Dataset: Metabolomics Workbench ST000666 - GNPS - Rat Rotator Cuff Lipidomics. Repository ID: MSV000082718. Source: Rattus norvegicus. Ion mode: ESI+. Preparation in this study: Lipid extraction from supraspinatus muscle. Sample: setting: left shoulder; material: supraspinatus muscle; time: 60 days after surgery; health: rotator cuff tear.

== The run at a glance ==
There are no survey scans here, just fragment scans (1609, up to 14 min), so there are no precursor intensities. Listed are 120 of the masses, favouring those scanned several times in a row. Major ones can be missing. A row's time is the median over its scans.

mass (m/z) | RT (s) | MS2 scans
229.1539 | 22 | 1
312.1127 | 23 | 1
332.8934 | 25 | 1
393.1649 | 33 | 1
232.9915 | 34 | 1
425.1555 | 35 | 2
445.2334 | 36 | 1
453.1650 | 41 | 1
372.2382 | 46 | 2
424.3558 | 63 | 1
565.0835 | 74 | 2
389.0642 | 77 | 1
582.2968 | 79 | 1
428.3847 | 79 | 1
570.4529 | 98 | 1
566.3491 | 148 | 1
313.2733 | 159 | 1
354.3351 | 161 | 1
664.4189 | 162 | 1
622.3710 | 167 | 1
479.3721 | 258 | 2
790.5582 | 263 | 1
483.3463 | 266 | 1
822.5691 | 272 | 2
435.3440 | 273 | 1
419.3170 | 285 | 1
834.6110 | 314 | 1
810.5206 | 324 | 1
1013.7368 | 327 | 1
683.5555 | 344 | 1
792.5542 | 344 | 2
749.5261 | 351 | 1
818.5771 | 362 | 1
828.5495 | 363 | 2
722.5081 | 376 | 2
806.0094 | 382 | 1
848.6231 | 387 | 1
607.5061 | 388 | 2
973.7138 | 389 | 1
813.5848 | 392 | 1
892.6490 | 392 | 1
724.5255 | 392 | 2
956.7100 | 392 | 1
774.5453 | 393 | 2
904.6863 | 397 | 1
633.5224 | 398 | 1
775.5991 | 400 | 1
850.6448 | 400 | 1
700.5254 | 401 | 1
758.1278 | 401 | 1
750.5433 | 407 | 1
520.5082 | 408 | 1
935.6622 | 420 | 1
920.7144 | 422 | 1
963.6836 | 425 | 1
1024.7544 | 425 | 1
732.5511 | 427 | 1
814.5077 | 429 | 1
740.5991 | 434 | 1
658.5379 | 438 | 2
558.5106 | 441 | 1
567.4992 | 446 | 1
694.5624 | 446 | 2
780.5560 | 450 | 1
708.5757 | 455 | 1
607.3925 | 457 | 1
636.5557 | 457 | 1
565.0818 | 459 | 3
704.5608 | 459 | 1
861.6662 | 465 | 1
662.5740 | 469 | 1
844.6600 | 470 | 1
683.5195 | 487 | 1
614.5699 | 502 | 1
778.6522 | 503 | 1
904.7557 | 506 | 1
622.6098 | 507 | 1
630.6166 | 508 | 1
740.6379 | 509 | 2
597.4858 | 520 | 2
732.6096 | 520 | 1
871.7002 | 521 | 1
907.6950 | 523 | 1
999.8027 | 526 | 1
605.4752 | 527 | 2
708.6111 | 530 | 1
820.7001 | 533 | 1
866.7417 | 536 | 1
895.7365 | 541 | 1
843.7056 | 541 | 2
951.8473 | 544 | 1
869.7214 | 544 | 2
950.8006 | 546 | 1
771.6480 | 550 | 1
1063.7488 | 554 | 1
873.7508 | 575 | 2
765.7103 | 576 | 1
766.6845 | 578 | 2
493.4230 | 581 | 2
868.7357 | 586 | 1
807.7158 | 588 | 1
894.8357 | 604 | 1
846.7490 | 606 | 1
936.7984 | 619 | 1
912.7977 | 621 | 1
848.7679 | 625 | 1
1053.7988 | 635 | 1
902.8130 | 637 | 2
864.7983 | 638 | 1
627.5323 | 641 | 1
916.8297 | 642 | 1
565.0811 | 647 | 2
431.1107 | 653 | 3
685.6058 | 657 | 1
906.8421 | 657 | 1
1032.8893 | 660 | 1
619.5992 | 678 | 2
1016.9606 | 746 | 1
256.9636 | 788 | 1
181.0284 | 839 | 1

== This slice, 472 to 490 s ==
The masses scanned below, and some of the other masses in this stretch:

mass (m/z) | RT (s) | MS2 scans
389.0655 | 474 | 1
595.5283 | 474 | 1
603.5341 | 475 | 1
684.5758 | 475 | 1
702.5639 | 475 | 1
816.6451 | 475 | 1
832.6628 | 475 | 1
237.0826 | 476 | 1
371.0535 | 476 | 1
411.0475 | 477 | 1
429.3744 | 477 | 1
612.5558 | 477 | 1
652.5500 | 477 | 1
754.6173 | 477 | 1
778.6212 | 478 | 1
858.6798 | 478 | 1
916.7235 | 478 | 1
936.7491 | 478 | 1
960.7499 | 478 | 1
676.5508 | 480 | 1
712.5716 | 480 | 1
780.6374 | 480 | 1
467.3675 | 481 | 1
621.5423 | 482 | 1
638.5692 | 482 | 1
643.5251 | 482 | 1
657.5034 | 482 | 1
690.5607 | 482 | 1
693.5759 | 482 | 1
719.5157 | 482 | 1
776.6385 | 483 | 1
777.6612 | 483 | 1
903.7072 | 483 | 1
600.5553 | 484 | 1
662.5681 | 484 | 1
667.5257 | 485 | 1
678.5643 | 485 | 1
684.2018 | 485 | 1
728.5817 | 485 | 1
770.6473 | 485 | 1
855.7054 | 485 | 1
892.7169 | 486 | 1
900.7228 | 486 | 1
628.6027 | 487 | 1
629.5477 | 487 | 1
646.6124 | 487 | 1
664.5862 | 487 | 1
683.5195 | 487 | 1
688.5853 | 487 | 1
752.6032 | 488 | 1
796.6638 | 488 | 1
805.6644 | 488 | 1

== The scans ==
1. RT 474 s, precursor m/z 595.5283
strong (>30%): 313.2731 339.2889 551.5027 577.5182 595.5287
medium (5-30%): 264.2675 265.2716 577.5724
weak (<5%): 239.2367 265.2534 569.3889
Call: Tentative composition C37H71O5+.
Fragment ions: m/z 313.2731 C19H37O3+; m/z 339.2889 C21H39O3+; m/z 551.5027 C35H67O4+ (C2H4O lost); m/z 577.5182 C37H69O4+ (H2O lost); m/z 595.5287 precursor

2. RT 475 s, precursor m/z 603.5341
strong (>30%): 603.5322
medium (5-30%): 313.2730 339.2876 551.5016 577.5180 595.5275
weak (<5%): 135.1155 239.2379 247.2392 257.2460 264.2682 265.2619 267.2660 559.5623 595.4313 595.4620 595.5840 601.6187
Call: Tentative composition C39H71O4+. Likely class: Glycerolipids.
Fragment ions: m/z 313.2730 C19H37O3+; m/z 339.2876 C21H39O3+; m/z 551.5016 C35H67O4+ (C4H4 lost); m/z 577.5180 C37H69O4+ (C2H2 lost); m/z 603.5322 precursor

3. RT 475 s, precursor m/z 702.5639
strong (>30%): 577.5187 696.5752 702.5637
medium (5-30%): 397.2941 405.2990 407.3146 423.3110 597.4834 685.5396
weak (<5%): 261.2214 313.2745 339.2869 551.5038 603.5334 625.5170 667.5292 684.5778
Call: Tentative composition C43H76NO6+.
Fragment ions: m/z 397.2941 C23H41O5+; m/z 405.2990 C25H41O4+; m/z 407.3146 C25H43O4+; m/z 423.3110 C25H43O5+; m/z 551.5038 C35H67O4+; m/z 577.5187 C37H69O4+; m/z 597.4834 C39H65O4+; m/z 603.5334 C39H71O4+ (C4H5NO2 lost); m/z 685.5396 C43H73O6+ (NH3 lost); m/z 702.5637 precursor

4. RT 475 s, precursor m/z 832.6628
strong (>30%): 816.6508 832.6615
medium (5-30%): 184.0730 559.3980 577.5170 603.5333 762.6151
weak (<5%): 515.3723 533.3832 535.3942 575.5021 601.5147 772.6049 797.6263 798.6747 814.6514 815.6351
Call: Probably HexCer 42:2;O2, C48H91NO8, as [M+Na]+. This ion alone may not settle the call.
Fragment ions: m/z 535.3942 C30H56NaO6+; m/z 559.3980 C32H56NaO6+; m/z 832.6615 precursor

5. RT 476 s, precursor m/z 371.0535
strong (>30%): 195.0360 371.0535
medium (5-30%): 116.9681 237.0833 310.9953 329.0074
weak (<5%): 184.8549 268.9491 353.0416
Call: Likely metal adduct ion.

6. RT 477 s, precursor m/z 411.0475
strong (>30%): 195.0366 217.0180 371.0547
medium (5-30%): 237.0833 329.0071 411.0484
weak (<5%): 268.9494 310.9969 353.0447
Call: Ranked ion formulas (unconfirmed): C17H16O10P+, score 0.18; C10H16N2NaO14+, score 0.09. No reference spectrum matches.

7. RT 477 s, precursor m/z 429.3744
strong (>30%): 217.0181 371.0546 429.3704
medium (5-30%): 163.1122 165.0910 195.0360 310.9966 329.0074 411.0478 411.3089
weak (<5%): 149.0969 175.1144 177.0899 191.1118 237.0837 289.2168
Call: Ion formula C29H49O2+; adduct and structure open. A better scan would help confirm this. Much of the strong signal is not assigned to this ion.

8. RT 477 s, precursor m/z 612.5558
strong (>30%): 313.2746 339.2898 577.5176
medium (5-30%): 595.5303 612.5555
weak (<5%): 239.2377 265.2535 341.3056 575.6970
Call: diacylglycerol; DG 16:0_18:1; C37H70O5; [M+NH4]+.
Fragment ions: m/z 313.2746 C19H37O3+; m/z 339.2898 C21H39O3+; m/z 577.5176 C37H69O4+ (H2O + NH3 lost); m/z 595.5303 C37H71O5+ (NH3 lost); m/z 612.5555 precursor

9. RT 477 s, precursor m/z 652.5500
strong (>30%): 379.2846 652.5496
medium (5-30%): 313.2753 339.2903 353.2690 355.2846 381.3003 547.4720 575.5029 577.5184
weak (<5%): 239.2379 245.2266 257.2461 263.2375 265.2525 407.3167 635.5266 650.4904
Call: Tentative composition C39H74NO6+.
Fragment ions: m/z 263.2375 C18H31O+; m/z 313.2753 C19H37O3+; m/z 339.2903 C21H39O3+; m/z 353.2690 C21H37O4+; m/z 355.2846 C21H39O4+; m/z 379.2846 C23H39O4+; m/z 381.3003 C23H41O4+; m/z 407.3167 C25H43O4+; m/z 547.4720 C35H63O4+; m/z 575.5029 C37H67O4+ (C2H7NO2 lost); m/z 577.5184 C37H69O4+ (C2H5NO2 lost); m/z 635.5266 C39H71O6+ (NH3 lost); m/z 652.5496 precursor

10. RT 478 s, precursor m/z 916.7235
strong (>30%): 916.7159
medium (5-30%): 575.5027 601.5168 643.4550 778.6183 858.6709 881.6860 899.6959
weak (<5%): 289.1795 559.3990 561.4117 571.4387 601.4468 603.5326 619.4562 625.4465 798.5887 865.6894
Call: Neutral losses: NH3 to 899.6959, H2O + NH3 to 881.6860. No formula scored well. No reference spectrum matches.

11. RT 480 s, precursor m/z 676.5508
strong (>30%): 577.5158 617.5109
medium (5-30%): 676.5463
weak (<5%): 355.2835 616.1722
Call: Ranked ion formulas (unconfirmed): C41H74NO6+, score 0.68. The first would be C41H70O6 as [M+NH4]+. Under C41H74NO6+: fragment formulas: 617.5109 C39H69O5+, 577.5158 C37H69O4+. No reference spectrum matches.

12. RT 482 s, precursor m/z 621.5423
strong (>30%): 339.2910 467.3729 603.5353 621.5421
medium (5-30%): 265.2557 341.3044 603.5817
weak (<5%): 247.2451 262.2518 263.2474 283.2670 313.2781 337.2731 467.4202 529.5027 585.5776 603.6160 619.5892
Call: Tentative composition C39H73O5+.
Fragment ions: m/z 337.2731 C21H37O3+; m/z 339.2910 C21H39O3+; m/z 341.3044 C21H41O3+; m/z 467.3729 C28H51O5+; m/z 603.5353 C39H71O4+ (H2O lost); m/z 621.5421 precursor

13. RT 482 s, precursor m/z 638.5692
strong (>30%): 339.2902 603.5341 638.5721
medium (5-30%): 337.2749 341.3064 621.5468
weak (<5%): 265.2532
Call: Level 3: DG 18:1_18:1 | C39H72O5 | [M+NH4]+. Chain lengths come from the fragments; sn-positions and double-bond positions are open.
Fragment ions: m/z 337.2749 C21H37O3+; m/z 339.2902 C21H39O3+; m/z 341.3064 C21H41O3+; m/z 603.5341 C39H71O4+ (H2O + NH3 lost); m/z 621.5468 C39H73O5+ (NH3 lost); m/z 638.5721 precursor

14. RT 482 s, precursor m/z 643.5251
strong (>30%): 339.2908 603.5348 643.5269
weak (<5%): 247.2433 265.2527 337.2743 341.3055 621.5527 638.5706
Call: Appears at about the same time as scan 13, and together they fit one molecule, C39H72O5, as [M+NH4]+ there and [M+Na]+ here. That would make the ion C39H72NaO5+.
Fragment ions: m/z 265.2527 C18H33O+; m/z 337.2743 C21H37O3+; m/z 339.2908 C21H39O3+; m/z 341.3055 C21H41O3+; m/z 643.5269 precursor

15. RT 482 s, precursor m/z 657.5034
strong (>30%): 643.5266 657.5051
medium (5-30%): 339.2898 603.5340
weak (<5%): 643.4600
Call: Tentative composition C39H70NaO6+. Much of the strong signal is not assigned to this ion.

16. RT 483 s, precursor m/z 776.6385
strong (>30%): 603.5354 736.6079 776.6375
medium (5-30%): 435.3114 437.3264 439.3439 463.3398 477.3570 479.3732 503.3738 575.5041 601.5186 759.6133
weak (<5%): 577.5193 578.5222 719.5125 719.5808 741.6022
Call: Tentative composition C47H86NO7+.
Fragment ions: m/z 435.3114 C26H43O5+; m/z 437.3264 C26H45O5+; m/z 439.3439 C26H47O5+; m/z 463.3398 C28H47O5+; m/z 477.3570 C29H49O5+; m/z 479.3732 C29H51O5+; m/z 503.3738 C31H51O5+; m/z 575.5041 C37H67O4+; m/z 577.5193 C37H69O4+; m/z 601.5186 C39H69O4+; m/z 603.5354 C39H71O4+; m/z 719.5808 C44H79O7+ (C3H7N lost); m/z 736.6079 C44H82NO7+ (C3H4 lost); m/z 741.6022 C47H81O6+ (H2O + NH3 lost); m/z 759.6133 C47H83O7+ (NH3 lost); m/z 776.6375 precursor

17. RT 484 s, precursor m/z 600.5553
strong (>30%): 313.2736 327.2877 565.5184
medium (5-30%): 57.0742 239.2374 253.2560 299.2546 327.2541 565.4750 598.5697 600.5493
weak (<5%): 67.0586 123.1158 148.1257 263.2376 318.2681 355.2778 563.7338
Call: The fragments point to diacylglycerol: DG 16:0_17:0, C36H70O5, [M+NH4]+. Branching and the place of the chain on the backbone are not determined.
Fragment ions: m/z 239.2374 C16H31O+; m/z 263.2376 C18H31O+; m/z 313.2736 C19H37O3+; m/z 327.2541 C19H35O4+; m/z 327.2877 C20H39O3+; m/z 565.5184 C36H69O4+ (H2O + NH3 lost)

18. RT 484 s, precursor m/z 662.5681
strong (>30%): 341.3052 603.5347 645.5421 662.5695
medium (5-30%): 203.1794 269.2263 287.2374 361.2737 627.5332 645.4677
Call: Lipid: DG 18:0_20:4 (C41H72O5, [M+NH4]+). Double-bond positions are not determined.
Fragment ions: m/z 203.1794 C15H23+; m/z 269.2263 C20H29+; m/z 287.2374 C20H31O+; m/z 341.3052 C21H41O3+; m/z 361.2737 C23H37O3+; m/z 603.5347 C39H71O4+ (C2H5NO lost); m/z 627.5332 C41H71O4+ (H2O + NH3 lost); m/z 645.5421 C41H73O5+ (NH3 lost); m/z 662.5695 precursor

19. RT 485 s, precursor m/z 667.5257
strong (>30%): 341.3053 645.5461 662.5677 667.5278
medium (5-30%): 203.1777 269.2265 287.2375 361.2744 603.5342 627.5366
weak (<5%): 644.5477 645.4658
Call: Appears at about the same time as scan 18, and together they fit one molecule, C41H72O5, as [M+NH4]+ there and [M+Na]+ here. That would make the ion C41H72NaO5+.
Fragment ions: m/z 269.2265 C20H29+; m/z 287.2375 C20H31O+; m/z 341.3053 C21H41O3+; m/z 667.5278 precursor

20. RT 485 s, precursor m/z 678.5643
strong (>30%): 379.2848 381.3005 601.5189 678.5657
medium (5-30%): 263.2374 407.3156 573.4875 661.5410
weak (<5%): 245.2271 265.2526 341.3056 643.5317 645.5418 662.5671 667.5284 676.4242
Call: Tentative composition C41H76NO6+.
Fragment ions: m/z 263.2374 C18H31O+; m/z 265.2526 C18H33O+; m/z 379.2848 C23H39O4+; m/z 381.3005 C23H41O4+; m/z 407.3156 C25H43O4+; m/z 573.4875 C37H65O4+; m/z 601.5189 C39H69O4+ (C2H7NO2 lost); m/z 661.5410 C41H73O6+ (NH3 lost); m/z 678.5657 precursor

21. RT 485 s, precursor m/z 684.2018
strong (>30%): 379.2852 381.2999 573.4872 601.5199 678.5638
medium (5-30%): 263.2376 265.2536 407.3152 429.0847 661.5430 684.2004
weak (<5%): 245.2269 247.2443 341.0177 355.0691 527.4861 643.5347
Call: Likely siloxane background ion. A better scan would help confirm this.

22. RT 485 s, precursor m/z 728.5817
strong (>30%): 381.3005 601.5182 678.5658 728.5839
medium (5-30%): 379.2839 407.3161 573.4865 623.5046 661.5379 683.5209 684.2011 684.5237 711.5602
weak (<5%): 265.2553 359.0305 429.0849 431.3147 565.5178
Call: Tentative composition C45H78NO6+. Likely class: Glycerolipids. A better scan would help confirm this.
Fragment ions: m/z 379.2839 C23H39O4+; m/z 381.3005 C23H41O4+; m/z 407.3161 C25H43O4+; m/z 431.3147 C27H43O4+; m/z 565.5178 C36H69O4+; m/z 573.4865 C37H65O4+; m/z 601.5182 C39H69O4+; m/z 623.5046 C41H67O4+; m/z 661.5379 C41H73O6+ (C4H5N lost); m/z 678.5658 C41H76NO6+ (C4H2 lost); m/z 683.5209 C43H71O6+ (C2H7N lost); m/z 684.5237 C42H70NO6+ (C3H8 lost); m/z 711.5602 C45H75O6+ (NH3 lost); m/z 728.5839 precursor

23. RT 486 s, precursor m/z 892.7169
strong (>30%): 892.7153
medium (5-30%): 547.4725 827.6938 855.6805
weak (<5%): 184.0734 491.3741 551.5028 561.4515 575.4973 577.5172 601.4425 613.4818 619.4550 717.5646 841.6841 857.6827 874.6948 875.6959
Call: Neutral losses: NH3 to 875.6959, H2O + NH3 to 857.6827. No formula scored well. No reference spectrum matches.

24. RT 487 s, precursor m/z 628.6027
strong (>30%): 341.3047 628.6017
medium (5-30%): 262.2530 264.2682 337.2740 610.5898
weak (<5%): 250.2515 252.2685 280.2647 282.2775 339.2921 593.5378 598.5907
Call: Ion formula C42H78NO2+; adduct and structure open.

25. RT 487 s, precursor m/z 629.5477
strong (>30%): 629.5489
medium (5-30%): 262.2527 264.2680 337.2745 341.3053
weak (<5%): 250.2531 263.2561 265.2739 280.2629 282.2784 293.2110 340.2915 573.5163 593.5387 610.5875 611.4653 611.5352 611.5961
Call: Ranked ion formulas (unconfirmed): C36H73N2O6+, score 0.41. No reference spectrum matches.

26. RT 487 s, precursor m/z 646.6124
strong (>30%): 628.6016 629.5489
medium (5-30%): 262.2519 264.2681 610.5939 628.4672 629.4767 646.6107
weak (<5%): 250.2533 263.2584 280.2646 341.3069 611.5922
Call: Tentative composition C42H80NO3+. This ion alone may not settle the call.

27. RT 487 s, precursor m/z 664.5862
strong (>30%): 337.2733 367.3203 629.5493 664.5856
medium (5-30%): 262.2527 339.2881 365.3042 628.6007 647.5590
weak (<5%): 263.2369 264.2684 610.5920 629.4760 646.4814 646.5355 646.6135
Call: Fragments are those of a diacylglycerol. Mass fits DG 18:2_20:1, C41H74O5, as [M+NH4]+.
Fragment ions: m/z 262.2527 C18H32N+; m/z 337.2733 C21H37O3+; m/z 339.2881 C21H39O3+; m/z 365.3042 C23H41O3+; m/z 367.3203 C23H43O3+; m/z 629.5493 C41H73O4+ (H2O + NH3 lost); m/z 647.5590 C41H75O5+ (NH3 lost); m/z 664.5856 precursor

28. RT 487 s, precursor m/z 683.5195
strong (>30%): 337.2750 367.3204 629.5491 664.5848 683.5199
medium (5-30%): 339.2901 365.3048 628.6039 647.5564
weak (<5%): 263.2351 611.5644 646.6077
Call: Likely inorganic or metal-containing ion. A better scan would help confirm this.

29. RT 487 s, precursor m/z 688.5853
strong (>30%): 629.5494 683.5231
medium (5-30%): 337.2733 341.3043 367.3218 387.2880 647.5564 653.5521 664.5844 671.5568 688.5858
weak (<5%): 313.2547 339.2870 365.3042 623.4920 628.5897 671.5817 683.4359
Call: Ion formula C43H78NO5+; adduct and structure open.

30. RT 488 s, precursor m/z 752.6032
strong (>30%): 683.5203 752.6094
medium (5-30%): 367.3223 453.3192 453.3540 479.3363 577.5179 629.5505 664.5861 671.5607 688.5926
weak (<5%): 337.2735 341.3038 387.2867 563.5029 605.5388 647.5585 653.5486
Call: Neutral losses: CH2O2 + H2O to 688.5926. Ranked ion formulas (unconfirmed): C44H82NO8+, score 0.49. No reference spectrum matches.

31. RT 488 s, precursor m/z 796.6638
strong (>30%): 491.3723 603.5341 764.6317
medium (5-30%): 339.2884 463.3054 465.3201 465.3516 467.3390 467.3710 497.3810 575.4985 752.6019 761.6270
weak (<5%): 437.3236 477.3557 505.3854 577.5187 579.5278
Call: Tentative composition C47H90NO8+. A better scan would help confirm this.

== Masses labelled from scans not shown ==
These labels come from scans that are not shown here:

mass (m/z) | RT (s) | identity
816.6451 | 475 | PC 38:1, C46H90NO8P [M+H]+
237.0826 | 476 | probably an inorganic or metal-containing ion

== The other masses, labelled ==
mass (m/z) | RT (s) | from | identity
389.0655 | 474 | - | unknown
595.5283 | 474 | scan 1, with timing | probably [M+H]+ of the molecule that gives 612.5558 (DG 16:0_18:1)
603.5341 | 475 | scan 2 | tentatively C39H71O4+
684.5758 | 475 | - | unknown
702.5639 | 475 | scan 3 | tentatively C43H76NO6+
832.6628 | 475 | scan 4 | likely HexCer 42:2;O2, C48H91NO8 [M+Na]+
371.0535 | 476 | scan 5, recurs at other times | probably a metal adduct ion (perhaps background, or a peak's tail)
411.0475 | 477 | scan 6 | unknown
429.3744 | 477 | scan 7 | probably C29H49O2+ (the spectrum may be mixed)
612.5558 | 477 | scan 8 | DG 16:0_18:1, C37H70O5 [M+NH4]+
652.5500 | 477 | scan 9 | tentatively C39H74NO6+
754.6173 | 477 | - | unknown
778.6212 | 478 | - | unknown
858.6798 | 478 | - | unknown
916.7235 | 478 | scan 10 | unknown
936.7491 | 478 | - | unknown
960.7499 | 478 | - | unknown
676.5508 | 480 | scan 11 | unknown
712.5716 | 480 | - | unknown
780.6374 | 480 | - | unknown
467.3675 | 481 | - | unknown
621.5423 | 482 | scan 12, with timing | probably [M+H]+ of the molecule that gives 638.5692 (DG 18:1_18:1)
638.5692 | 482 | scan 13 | DG 18:1_18:1, C39H72O5 [M+NH4]+
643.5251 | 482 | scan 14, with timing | probably [M+Na]+ of the molecule that gives 638.5692 (DG 18:1_18:1)
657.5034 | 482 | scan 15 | tentatively C39H70NaO6+ (the spectrum may be mixed)
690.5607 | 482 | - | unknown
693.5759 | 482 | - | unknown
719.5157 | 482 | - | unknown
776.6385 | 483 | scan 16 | tentatively C47H86NO7+
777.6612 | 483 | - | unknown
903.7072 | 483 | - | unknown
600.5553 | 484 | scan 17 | DG 16:0_17:0, C36H70O5 [M+NH4]+
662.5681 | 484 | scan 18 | DG 18:0_20:4, C41H72O5 [M+NH4]+
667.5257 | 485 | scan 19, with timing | probably [M+Na]+ of the molecule that gives 662.5681 (DG 18:0_20:4)
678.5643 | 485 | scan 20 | tentatively C41H76NO6+
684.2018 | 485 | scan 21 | probably a siloxane background ion
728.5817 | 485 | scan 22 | tentatively C45H78NO6+
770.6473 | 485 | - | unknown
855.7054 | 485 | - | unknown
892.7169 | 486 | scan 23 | unknown
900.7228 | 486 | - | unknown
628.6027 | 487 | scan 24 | probably C42H78NO2+
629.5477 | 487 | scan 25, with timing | probably [M+H-H2O]+ of the molecule that gives 664.5862 (DG 18:2_20:1)
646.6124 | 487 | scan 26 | tentatively C42H80NO3+
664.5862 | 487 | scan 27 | DG 18:2_20:1, C41H74O5 [M+NH4]+
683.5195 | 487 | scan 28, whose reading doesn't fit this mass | unknown
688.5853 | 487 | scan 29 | probably C43H78NO5+
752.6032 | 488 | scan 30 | unknown
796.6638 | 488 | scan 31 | tentatively C47H90NO8+
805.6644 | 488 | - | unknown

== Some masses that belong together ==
- At 477 s, 2 masses probably come from one molecule, DG 16:0_18:1 (C37H70O5): 612.5558 [M+NH4]+ and 595.5283 [M+H]+.
- At 482 s, 3 masses probably come from one molecule, DG 18:1_18:1 (C39H72O5): 638.5692 [M+NH4]+, 621.5423 [M+H]+ and 643.5251 [M+Na]+.
- At 484 s, 2 masses probably come from one molecule, DG 18:0_20:4 (C41H72O5): 662.5681 [M+NH4]+ and 667.5257 [M+Na]+.
- At 487 s, 2 masses probably come from one molecule, DG 18:2_20:1 (C41H74O5): 664.5862 [M+NH4]+ and 629.5477 [M+H-H2O]+.